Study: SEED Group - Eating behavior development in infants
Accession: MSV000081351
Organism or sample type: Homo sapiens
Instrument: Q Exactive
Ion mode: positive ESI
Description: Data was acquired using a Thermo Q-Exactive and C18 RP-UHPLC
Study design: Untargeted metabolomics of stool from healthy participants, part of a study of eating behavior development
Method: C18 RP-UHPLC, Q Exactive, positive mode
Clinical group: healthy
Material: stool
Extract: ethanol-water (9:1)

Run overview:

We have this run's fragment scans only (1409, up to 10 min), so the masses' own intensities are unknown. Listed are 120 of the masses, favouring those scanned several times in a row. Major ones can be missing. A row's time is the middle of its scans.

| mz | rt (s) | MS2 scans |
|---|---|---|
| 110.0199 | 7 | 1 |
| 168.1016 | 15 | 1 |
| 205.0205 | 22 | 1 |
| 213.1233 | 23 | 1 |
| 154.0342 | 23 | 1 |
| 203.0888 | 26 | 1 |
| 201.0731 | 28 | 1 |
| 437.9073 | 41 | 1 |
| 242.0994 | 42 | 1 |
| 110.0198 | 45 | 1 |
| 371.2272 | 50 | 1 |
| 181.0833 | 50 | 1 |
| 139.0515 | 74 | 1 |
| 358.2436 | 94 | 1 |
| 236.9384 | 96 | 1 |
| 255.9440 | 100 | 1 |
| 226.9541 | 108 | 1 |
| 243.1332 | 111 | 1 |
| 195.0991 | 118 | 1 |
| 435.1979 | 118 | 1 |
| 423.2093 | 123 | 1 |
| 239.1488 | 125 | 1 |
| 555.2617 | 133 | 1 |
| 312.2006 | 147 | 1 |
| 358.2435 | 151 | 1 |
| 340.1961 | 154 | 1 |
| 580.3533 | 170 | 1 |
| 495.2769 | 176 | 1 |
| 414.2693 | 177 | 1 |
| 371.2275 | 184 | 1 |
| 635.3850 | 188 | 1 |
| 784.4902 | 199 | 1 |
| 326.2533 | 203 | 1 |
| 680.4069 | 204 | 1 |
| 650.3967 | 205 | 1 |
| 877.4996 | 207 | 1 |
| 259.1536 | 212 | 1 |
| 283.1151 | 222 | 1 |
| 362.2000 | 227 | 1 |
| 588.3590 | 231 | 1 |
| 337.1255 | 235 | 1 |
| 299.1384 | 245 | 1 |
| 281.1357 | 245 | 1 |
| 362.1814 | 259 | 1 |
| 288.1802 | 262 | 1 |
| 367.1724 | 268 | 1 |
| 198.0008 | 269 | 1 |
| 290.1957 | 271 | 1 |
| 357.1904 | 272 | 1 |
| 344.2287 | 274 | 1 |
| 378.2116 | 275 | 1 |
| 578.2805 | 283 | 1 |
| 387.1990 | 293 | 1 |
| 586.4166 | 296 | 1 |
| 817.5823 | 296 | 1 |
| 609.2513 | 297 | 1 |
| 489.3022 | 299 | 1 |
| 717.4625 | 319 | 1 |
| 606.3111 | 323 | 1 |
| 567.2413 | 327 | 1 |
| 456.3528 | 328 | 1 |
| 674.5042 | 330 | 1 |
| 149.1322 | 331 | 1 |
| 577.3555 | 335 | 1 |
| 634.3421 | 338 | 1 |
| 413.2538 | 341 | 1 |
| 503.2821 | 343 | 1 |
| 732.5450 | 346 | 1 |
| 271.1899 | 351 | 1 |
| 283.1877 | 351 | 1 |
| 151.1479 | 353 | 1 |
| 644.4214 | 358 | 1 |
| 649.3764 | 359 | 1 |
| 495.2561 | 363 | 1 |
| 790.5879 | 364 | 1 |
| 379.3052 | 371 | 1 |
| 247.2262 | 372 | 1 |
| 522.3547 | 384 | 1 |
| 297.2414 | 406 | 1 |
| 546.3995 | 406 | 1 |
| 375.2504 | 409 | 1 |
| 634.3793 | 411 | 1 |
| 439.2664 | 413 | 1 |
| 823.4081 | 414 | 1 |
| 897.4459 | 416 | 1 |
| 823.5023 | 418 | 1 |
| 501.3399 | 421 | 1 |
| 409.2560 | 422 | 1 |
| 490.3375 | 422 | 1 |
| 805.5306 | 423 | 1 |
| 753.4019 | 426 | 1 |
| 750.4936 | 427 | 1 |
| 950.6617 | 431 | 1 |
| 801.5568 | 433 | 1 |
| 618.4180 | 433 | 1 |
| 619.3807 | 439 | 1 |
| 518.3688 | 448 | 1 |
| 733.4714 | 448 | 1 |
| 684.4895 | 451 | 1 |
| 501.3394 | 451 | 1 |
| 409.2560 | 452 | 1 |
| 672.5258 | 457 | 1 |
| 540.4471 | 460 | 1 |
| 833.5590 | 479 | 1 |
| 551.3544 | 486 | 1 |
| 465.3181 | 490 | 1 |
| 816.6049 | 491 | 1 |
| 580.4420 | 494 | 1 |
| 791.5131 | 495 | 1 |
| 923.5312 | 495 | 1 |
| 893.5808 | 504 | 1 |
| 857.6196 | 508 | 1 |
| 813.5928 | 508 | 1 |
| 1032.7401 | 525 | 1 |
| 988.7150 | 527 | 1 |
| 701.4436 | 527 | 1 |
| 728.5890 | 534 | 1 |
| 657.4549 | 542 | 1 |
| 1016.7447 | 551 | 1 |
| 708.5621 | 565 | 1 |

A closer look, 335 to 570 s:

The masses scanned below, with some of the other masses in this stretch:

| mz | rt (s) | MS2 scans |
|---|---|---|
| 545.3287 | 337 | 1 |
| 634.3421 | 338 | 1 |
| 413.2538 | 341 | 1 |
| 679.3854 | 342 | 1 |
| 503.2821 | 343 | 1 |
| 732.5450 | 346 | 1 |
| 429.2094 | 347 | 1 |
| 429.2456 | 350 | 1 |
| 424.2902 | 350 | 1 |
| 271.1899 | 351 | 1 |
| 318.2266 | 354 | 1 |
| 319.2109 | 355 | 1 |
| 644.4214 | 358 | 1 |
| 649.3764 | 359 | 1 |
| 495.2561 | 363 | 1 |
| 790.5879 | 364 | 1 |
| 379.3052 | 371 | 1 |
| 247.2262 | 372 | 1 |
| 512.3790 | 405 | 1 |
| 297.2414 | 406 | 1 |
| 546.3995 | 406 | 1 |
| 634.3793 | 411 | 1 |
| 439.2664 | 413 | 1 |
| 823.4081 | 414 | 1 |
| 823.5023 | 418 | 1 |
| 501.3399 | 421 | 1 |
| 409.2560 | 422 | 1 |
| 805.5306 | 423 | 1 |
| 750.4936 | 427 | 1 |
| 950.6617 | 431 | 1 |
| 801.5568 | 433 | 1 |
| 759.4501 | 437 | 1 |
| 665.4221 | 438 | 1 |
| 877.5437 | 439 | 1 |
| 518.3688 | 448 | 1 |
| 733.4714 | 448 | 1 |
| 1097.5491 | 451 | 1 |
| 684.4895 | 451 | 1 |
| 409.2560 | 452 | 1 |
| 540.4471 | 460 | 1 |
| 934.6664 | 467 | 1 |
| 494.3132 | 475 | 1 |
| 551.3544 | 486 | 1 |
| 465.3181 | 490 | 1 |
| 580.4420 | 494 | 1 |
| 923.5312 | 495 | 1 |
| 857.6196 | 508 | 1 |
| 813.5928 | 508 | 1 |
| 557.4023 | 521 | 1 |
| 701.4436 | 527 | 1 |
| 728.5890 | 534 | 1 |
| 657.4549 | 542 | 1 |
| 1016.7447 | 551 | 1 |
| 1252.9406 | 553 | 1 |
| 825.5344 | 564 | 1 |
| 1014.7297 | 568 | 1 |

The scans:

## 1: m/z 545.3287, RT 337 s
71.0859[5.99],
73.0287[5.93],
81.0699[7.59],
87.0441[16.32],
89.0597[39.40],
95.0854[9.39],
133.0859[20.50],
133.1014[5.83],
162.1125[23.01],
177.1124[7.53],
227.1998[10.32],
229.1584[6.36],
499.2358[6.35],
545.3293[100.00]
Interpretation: Ion C26H50NaO10+, likely [M+Na]+ of C26H50O10; structure open. This ion alone may not settle the call.
Fragment ions:
71.0859 = C5H11+
73.0287 = C3H5O2+
81.0699 = C6H9+
87.0441 = C4H7O2+
89.0597 = C4H9O2+
95.0854 = C7H11+
227.1998 = C14H27O2+
229.1584 = C16H21O+
545.3293 = C26H50NaO10+ precursor

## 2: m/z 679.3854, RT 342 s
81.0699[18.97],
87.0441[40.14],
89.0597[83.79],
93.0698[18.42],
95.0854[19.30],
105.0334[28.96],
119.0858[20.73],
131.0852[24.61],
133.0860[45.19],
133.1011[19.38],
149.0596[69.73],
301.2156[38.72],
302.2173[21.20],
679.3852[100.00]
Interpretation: Candidate ion formulas, none certain: C40H55O9+ 0.34. By mass alone: 131.0852 C10H11+, 119.0858 C9H11+, 95.0854 C7H11+, 93.0698 C7H9+, 89.0597 C4H9O2+, 87.0441 C4H7O2+, 81.0699 C6H9+.

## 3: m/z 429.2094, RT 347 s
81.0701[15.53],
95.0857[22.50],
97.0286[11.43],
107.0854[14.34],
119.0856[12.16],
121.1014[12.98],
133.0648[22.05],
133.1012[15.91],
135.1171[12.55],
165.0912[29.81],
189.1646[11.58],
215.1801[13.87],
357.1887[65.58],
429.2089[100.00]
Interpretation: Candidate ion formulas, none certain: C25H33O4S+ 0.31; C19H34NaO9+ 0.18. By mass alone: 165.0912 C10H13O2+, 135.1171 C10H15+, 121.1014 C9H13+, 119.0856 C9H11+, 107.0854 C8H11+, 97.0286 C5H5O2+, 95.0857 C7H11+, 81.0701 C6H9+.

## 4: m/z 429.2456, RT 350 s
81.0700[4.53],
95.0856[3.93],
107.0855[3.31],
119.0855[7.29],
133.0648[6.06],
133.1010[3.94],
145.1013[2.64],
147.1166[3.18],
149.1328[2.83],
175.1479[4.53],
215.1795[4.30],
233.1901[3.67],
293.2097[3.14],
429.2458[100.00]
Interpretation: [M+Na]+ of C20H38O8; best candidate, uncertain: CCCCCCCCCC(=O)OCCOCCOCCOCCOCC(=O)O. A better scan would help confirm this.
Chance of each structure for C20H38O8 [M+Na]+:
CCCCCCCCCC(=O)OCCOCCOCCOCCOCC(=O)O (0.66)
not listed (0.34)
Fragment ions:
81.0700 = C6H9+
95.0856 = C7H11+
107.0855 = C8H11+
119.0855 = C9H11+
133.0648 = C9H9O+
145.1013 = C11H13+
147.1166 = C11H15+
149.1328 = C11H17+
175.1479 = C13H19+
215.1795 = C16H23+
233.1901 = C16H25O+
293.2097 = C16H30NaO3+ loss of C4H8O5
429.2458 = C20H38NaO8+ precursor

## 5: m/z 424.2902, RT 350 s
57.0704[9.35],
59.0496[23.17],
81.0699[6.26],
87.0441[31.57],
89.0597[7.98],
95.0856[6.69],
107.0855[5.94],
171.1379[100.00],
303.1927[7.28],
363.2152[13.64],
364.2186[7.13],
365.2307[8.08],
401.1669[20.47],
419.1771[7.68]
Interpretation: Appears at about the same time as scan 4, and together they fit one molecule, C20H38O8, as [M+Na]+ there and [M+NH4]+ here. That would make the ion C20H42NO8+.
Chance of each structure for C20H38O8 [M+NH4]+:
CCCCCCCC(=O)OCCOCCOCCOCCOCCC(=O)OC (0.07)
CCCCC(CC)C(=O)OCCOCCOCCOCCOCCC(=O)OC (0.05)
CCCCCCCC(=O)OCCOCCOCCOCCOCCOC(C)=O (0.03)
CCCCC(CC)C(=O)OCCOCCOCCOCCOCCOC(C)=O (0.03)
not listed (0.82)
Fragment ions:
57.0704 = C4H9+
59.0496 = C3H7O+
81.0699 = C6H9+
87.0441 = C4H7O2+
89.0597 = C4H9O2+
95.0856 = C7H11+
107.0855 = C8H11+
171.1379 = C10H19O2+

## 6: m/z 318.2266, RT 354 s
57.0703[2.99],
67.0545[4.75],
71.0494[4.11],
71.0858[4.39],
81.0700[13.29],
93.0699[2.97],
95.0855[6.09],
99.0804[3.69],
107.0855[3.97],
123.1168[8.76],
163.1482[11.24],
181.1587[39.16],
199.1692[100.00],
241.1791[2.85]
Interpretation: Ion C16H32NO5+, likely [M+NH4]+ of C16H28O5; structure open. A better scan would help confirm this.
Fragment ions:
67.0545 = C5H7+
71.0494 = C4H7O+
71.0858 = C5H11+
81.0700 = C6H9+
95.0855 = C7H11+
123.1168 = C9H15+ loss of C7H17NO5
163.1482 = C12H19+
181.1587 = C12H21O+ loss of C4H11NO4
199.1692 = C12H23O2+ loss of C4H9NO3

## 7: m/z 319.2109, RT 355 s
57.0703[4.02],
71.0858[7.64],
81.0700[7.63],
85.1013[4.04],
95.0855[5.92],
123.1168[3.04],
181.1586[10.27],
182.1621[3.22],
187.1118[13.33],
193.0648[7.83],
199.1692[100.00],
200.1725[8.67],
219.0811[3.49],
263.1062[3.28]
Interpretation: Best ion formula, uncertain: C16H31O6+.
Fragment ions:
57.0703 = C4H9+
71.0858 = C5H11+
81.0700 = C6H9+
85.1013 = C6H13+
95.0855 = C7H11+
181.1586 = C12H21O+ loss of C4H10O5
187.1118 = C13H15O+
199.1692 = C12H23O2+ loss of C4H8O4

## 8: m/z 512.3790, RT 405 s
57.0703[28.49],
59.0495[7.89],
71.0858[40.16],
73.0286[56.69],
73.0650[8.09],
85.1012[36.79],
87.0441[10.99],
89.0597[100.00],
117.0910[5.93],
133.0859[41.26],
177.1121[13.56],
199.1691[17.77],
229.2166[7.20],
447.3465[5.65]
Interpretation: Ion C25H54NO9+, likely [M+NH4]+ of C25H50O9; structure open.
Chance of each structure for C25H50O9 [M+NH4]+:
CCCCCCCCCCOCCOCCOCCOCCOCCOCCOCCOC=O (in silico) (0.16)
not listed (0.84)
Fragment ions:
57.0703 = C4H9+
59.0495 = C3H7O+
71.0858 = C5H11+
73.0286 = C3H5O2+
73.0650 = C4H9O+
85.1012 = C6H13+
87.0441 = C4H7O2+
89.0597 = C4H9O2+
117.0910 = C6H13O2+
199.1691 = C12H23O2+
229.2166 = C14H29O2+

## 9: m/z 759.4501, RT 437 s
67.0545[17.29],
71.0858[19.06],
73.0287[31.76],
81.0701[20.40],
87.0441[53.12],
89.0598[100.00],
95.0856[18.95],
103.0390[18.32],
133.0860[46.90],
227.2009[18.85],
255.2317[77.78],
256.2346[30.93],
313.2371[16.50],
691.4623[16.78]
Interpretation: Candidate ion formulas, none certain: C39H67O14+ 0.16. By mass alone: 103.0390 C4H7O3+, 95.0856 C7H11+, 89.0598 C4H9O2+, 87.0441 C4H7O2+, 81.0701 C6H9+, 73.0287 C3H5O2+, 71.0858 C5H11+, 67.0545 C5H7+.

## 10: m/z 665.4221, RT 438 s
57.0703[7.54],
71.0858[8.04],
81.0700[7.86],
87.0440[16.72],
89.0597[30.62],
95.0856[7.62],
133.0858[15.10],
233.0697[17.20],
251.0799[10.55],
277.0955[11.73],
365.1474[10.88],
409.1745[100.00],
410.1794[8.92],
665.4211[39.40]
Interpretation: By mass alone: 95.0856 C7H11+, 89.0597 C4H9O2+, 87.0440 C4H7O2+, 81.0700 C6H9+, 71.0858 C5H11+, 57.0703 C4H9+.

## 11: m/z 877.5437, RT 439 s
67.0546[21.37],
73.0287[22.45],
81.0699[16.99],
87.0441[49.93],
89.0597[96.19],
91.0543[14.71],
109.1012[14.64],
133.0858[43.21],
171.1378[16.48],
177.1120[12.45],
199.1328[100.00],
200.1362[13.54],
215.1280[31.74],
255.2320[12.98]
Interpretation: By mass alone: 171.1378 C10H19O2+, 109.1012 C8H13+, 91.0543 C7H7+, 89.0597 C4H9O2+, 87.0441 C4H7O2+, 81.0699 C6H9+, 73.0287 C3H5O2+, 67.0546 C5H7+.

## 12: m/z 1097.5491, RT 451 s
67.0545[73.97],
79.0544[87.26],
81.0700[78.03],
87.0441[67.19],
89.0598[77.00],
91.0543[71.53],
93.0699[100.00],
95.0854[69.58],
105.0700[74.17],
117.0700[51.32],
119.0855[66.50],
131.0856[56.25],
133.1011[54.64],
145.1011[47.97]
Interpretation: By mass alone: 145.1011 C11H13+, 131.0856 C10H11+, 119.0855 C9H11+, 117.0700 C9H9+, 105.0700 C8H9+, 95.0854 C7H11+, 93.0699 C7H9+, 91.0543 C7H7+, 89.0598 C4H9O2+, 87.0441 C4H7O2+, 81.0700 C6H9+, 79.0544 C6H7+, 67.0545 C5H7+.

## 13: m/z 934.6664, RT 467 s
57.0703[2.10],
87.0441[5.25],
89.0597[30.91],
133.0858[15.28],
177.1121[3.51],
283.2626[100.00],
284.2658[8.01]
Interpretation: Likely CCCCCCCCCCCCCCCC(=O)OCCOCCOCCOCCOCCOCCOCCOCCOCCOCCOCCOCCOCCOCCOCCO or a close isomer (C46H92O17, [M+NH4]+).
Fragment ions:
87.0441 = C4H7O2+
89.0597 = C4H9O2+
283.2626 = C18H35O2+

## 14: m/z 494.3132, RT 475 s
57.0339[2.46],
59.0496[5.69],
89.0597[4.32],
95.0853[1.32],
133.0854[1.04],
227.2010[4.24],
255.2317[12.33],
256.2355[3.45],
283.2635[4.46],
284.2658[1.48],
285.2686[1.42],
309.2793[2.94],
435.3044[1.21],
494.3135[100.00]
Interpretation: Candidate ion formulas, none certain: C27H44NO7+ 0.17. By mass alone: 95.0853 C7H11+, 89.0597 C4H9O2+, 59.0496 C3H7O+, 57.0339 C3H5O+.

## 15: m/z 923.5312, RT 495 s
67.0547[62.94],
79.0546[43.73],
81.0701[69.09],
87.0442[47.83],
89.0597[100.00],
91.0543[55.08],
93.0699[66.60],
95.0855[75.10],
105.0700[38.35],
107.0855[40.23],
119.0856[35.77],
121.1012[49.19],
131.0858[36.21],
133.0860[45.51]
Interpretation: By mass alone: 131.0858 C10H11+, 121.1012 C9H13+, 119.0856 C9H11+, 107.0855 C8H11+, 105.0700 C8H9+, 95.0855 C7H11+, 93.0699 C7H9+, 91.0543 C7H7+, 89.0597 C4H9O2+, 87.0442 C4H7O2+, 81.0701 C6H9+, 79.0546 C6H7+, 67.0547 C5H7+.

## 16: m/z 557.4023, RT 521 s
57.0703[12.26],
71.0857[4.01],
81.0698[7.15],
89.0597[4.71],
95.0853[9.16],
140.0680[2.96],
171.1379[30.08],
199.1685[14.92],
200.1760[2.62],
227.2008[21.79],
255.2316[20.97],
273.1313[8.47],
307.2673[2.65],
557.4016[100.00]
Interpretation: By mass alone: 171.1379 C10H19O2+, 95.0853 C7H11+, 89.0597 C4H9O2+, 81.0698 C6H9+, 71.0857 C5H11+, 57.0703 C4H9+.

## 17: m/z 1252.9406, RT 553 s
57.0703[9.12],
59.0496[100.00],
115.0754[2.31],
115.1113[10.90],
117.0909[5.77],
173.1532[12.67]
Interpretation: By mass alone: 117.0909 C6H13O2+, 59.0496 C3H7O+, 57.0703 C4H9+.

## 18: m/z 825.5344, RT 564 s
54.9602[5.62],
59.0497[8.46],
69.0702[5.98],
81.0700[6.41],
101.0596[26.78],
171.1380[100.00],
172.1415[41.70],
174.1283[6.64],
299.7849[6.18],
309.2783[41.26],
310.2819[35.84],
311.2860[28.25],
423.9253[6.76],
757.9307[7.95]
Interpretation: By mass alone: 174.1283 C12H16N+, 171.1380 C10H19O2+, 101.0596 C5H9O2+, 81.0700 C6H9+, 69.0702 C5H9+, 59.0497 C3H7O+.

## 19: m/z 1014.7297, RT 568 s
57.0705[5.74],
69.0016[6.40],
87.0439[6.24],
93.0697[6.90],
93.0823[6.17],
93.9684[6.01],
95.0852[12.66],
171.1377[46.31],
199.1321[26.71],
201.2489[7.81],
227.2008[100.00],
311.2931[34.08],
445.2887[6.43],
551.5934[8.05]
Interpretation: By mass alone: 171.1377 C10H19O2+, 95.0852 C7H11+, 93.0697 C7H9+, 87.0439 C4H7O2+, 57.0705 C4H9+.

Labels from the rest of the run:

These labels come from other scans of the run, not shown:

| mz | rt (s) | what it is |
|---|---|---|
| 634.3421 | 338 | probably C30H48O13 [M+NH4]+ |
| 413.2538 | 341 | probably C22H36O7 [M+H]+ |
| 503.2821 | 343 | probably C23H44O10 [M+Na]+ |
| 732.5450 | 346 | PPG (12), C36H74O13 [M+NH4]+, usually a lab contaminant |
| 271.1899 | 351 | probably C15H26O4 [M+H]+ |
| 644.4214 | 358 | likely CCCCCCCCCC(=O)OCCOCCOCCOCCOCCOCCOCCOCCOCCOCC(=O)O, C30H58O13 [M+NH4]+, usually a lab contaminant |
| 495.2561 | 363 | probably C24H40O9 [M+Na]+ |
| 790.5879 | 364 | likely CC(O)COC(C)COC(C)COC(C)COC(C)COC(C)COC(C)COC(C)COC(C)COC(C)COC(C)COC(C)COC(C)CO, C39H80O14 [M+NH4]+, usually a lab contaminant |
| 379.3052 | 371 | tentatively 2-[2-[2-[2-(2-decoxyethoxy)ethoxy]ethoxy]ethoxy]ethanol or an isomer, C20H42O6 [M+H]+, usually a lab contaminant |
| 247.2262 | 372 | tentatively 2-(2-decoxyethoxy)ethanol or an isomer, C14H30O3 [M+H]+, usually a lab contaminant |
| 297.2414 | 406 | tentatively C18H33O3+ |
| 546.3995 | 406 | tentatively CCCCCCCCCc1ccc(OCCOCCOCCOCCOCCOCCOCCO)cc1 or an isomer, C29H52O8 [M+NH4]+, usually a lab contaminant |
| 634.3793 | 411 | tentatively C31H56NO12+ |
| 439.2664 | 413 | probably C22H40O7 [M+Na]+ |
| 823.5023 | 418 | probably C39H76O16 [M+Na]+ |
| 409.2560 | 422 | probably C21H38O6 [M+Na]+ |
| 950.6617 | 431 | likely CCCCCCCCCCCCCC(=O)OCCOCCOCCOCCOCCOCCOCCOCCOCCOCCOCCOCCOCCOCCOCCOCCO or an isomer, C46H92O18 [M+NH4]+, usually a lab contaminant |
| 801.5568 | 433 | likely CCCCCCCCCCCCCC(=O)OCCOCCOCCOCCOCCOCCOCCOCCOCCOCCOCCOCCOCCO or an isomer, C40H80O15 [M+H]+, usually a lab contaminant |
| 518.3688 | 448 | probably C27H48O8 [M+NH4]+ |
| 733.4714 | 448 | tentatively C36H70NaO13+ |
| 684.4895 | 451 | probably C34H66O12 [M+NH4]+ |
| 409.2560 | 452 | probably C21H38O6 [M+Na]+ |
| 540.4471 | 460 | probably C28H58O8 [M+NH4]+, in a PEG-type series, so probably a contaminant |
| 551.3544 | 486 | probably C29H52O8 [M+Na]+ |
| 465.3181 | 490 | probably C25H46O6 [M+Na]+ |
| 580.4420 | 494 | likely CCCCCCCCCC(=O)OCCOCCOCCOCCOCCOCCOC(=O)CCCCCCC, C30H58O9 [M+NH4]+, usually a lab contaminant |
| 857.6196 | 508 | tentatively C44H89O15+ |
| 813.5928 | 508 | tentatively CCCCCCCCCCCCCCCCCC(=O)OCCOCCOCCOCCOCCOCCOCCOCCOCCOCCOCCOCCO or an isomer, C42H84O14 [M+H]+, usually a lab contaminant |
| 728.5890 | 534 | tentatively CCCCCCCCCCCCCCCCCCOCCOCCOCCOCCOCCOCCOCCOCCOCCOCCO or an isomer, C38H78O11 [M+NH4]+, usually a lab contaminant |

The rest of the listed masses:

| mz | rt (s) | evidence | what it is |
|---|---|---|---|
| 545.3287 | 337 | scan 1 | probably C26H50O10 [M+Na]+ |
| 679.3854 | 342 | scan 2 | unlabelled |
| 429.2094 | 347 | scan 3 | unlabelled |
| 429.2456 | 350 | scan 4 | tentatively CCCCCCCCCC(=O)OCCOCCOCCOCCOCC(=O)O, C20H38O8 [M+Na]+, usually a lab contaminant |
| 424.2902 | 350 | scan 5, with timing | probably [M+NH4]+ of the molecule that gives 429.2456 (tentatively CCCCCCCCCC(=O)OCCOCCOCCOCCOCC(=O)O), usually a lab contaminant |
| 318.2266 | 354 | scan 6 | probably C16H28O5 [M+NH4]+ |
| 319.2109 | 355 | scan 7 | tentatively C16H31O6+ |
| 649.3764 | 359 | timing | probably [M+Na]+ of the molecule that gives 644.4214 (C30H58O13), usually a lab contaminant |
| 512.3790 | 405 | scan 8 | probably C25H50O9 [M+NH4]+ |
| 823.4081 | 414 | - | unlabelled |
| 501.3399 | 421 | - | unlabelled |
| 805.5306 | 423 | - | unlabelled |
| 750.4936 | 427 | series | probably a PEG-type polymer or detergent, in a series with steps of C2H4O |
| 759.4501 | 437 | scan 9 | unlabelled |
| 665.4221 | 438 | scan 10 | unlabelled |
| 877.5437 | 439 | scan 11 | unlabelled |
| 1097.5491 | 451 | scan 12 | unlabelled |
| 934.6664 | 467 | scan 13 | likely CCCCCCCCCCCCCCCC(=O)OCCOCCOCCOCCOCCOCCOCCOCCOCCOCCOCCOCCOCCOCCOCCO or an isomer, C46H92O17 [M+NH4]+, usually a lab contaminant |
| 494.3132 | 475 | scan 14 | unlabelled |
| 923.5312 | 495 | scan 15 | unlabelled |
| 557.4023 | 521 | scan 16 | unlabelled |
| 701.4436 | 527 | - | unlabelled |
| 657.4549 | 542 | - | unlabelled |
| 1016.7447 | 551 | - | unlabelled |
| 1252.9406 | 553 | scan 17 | unlabelled |
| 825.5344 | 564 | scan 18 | unlabelled |
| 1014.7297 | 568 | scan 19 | unlabelled |

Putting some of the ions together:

- At 350 s, 2 masses probably come from one molecule, tentatively CCCCCCCCCC(=O)OCCOCCOCCOCCOCC(=O)O (C20H38O8), usually a lab contaminant: 429.2456 [M+Na]+ and 424.2902 [M+NH4]+.
- At 358 s, 2 masses probably come from one molecule, likely CCCCCCCCCC(=O)OCCOCCOCCOCCOCCOCCOCCOCCOCCOCC(=O)O (C30H58O13), usually a lab contaminant: 644.4214 [M+NH4]+ and 649.3764 [M+Na]+.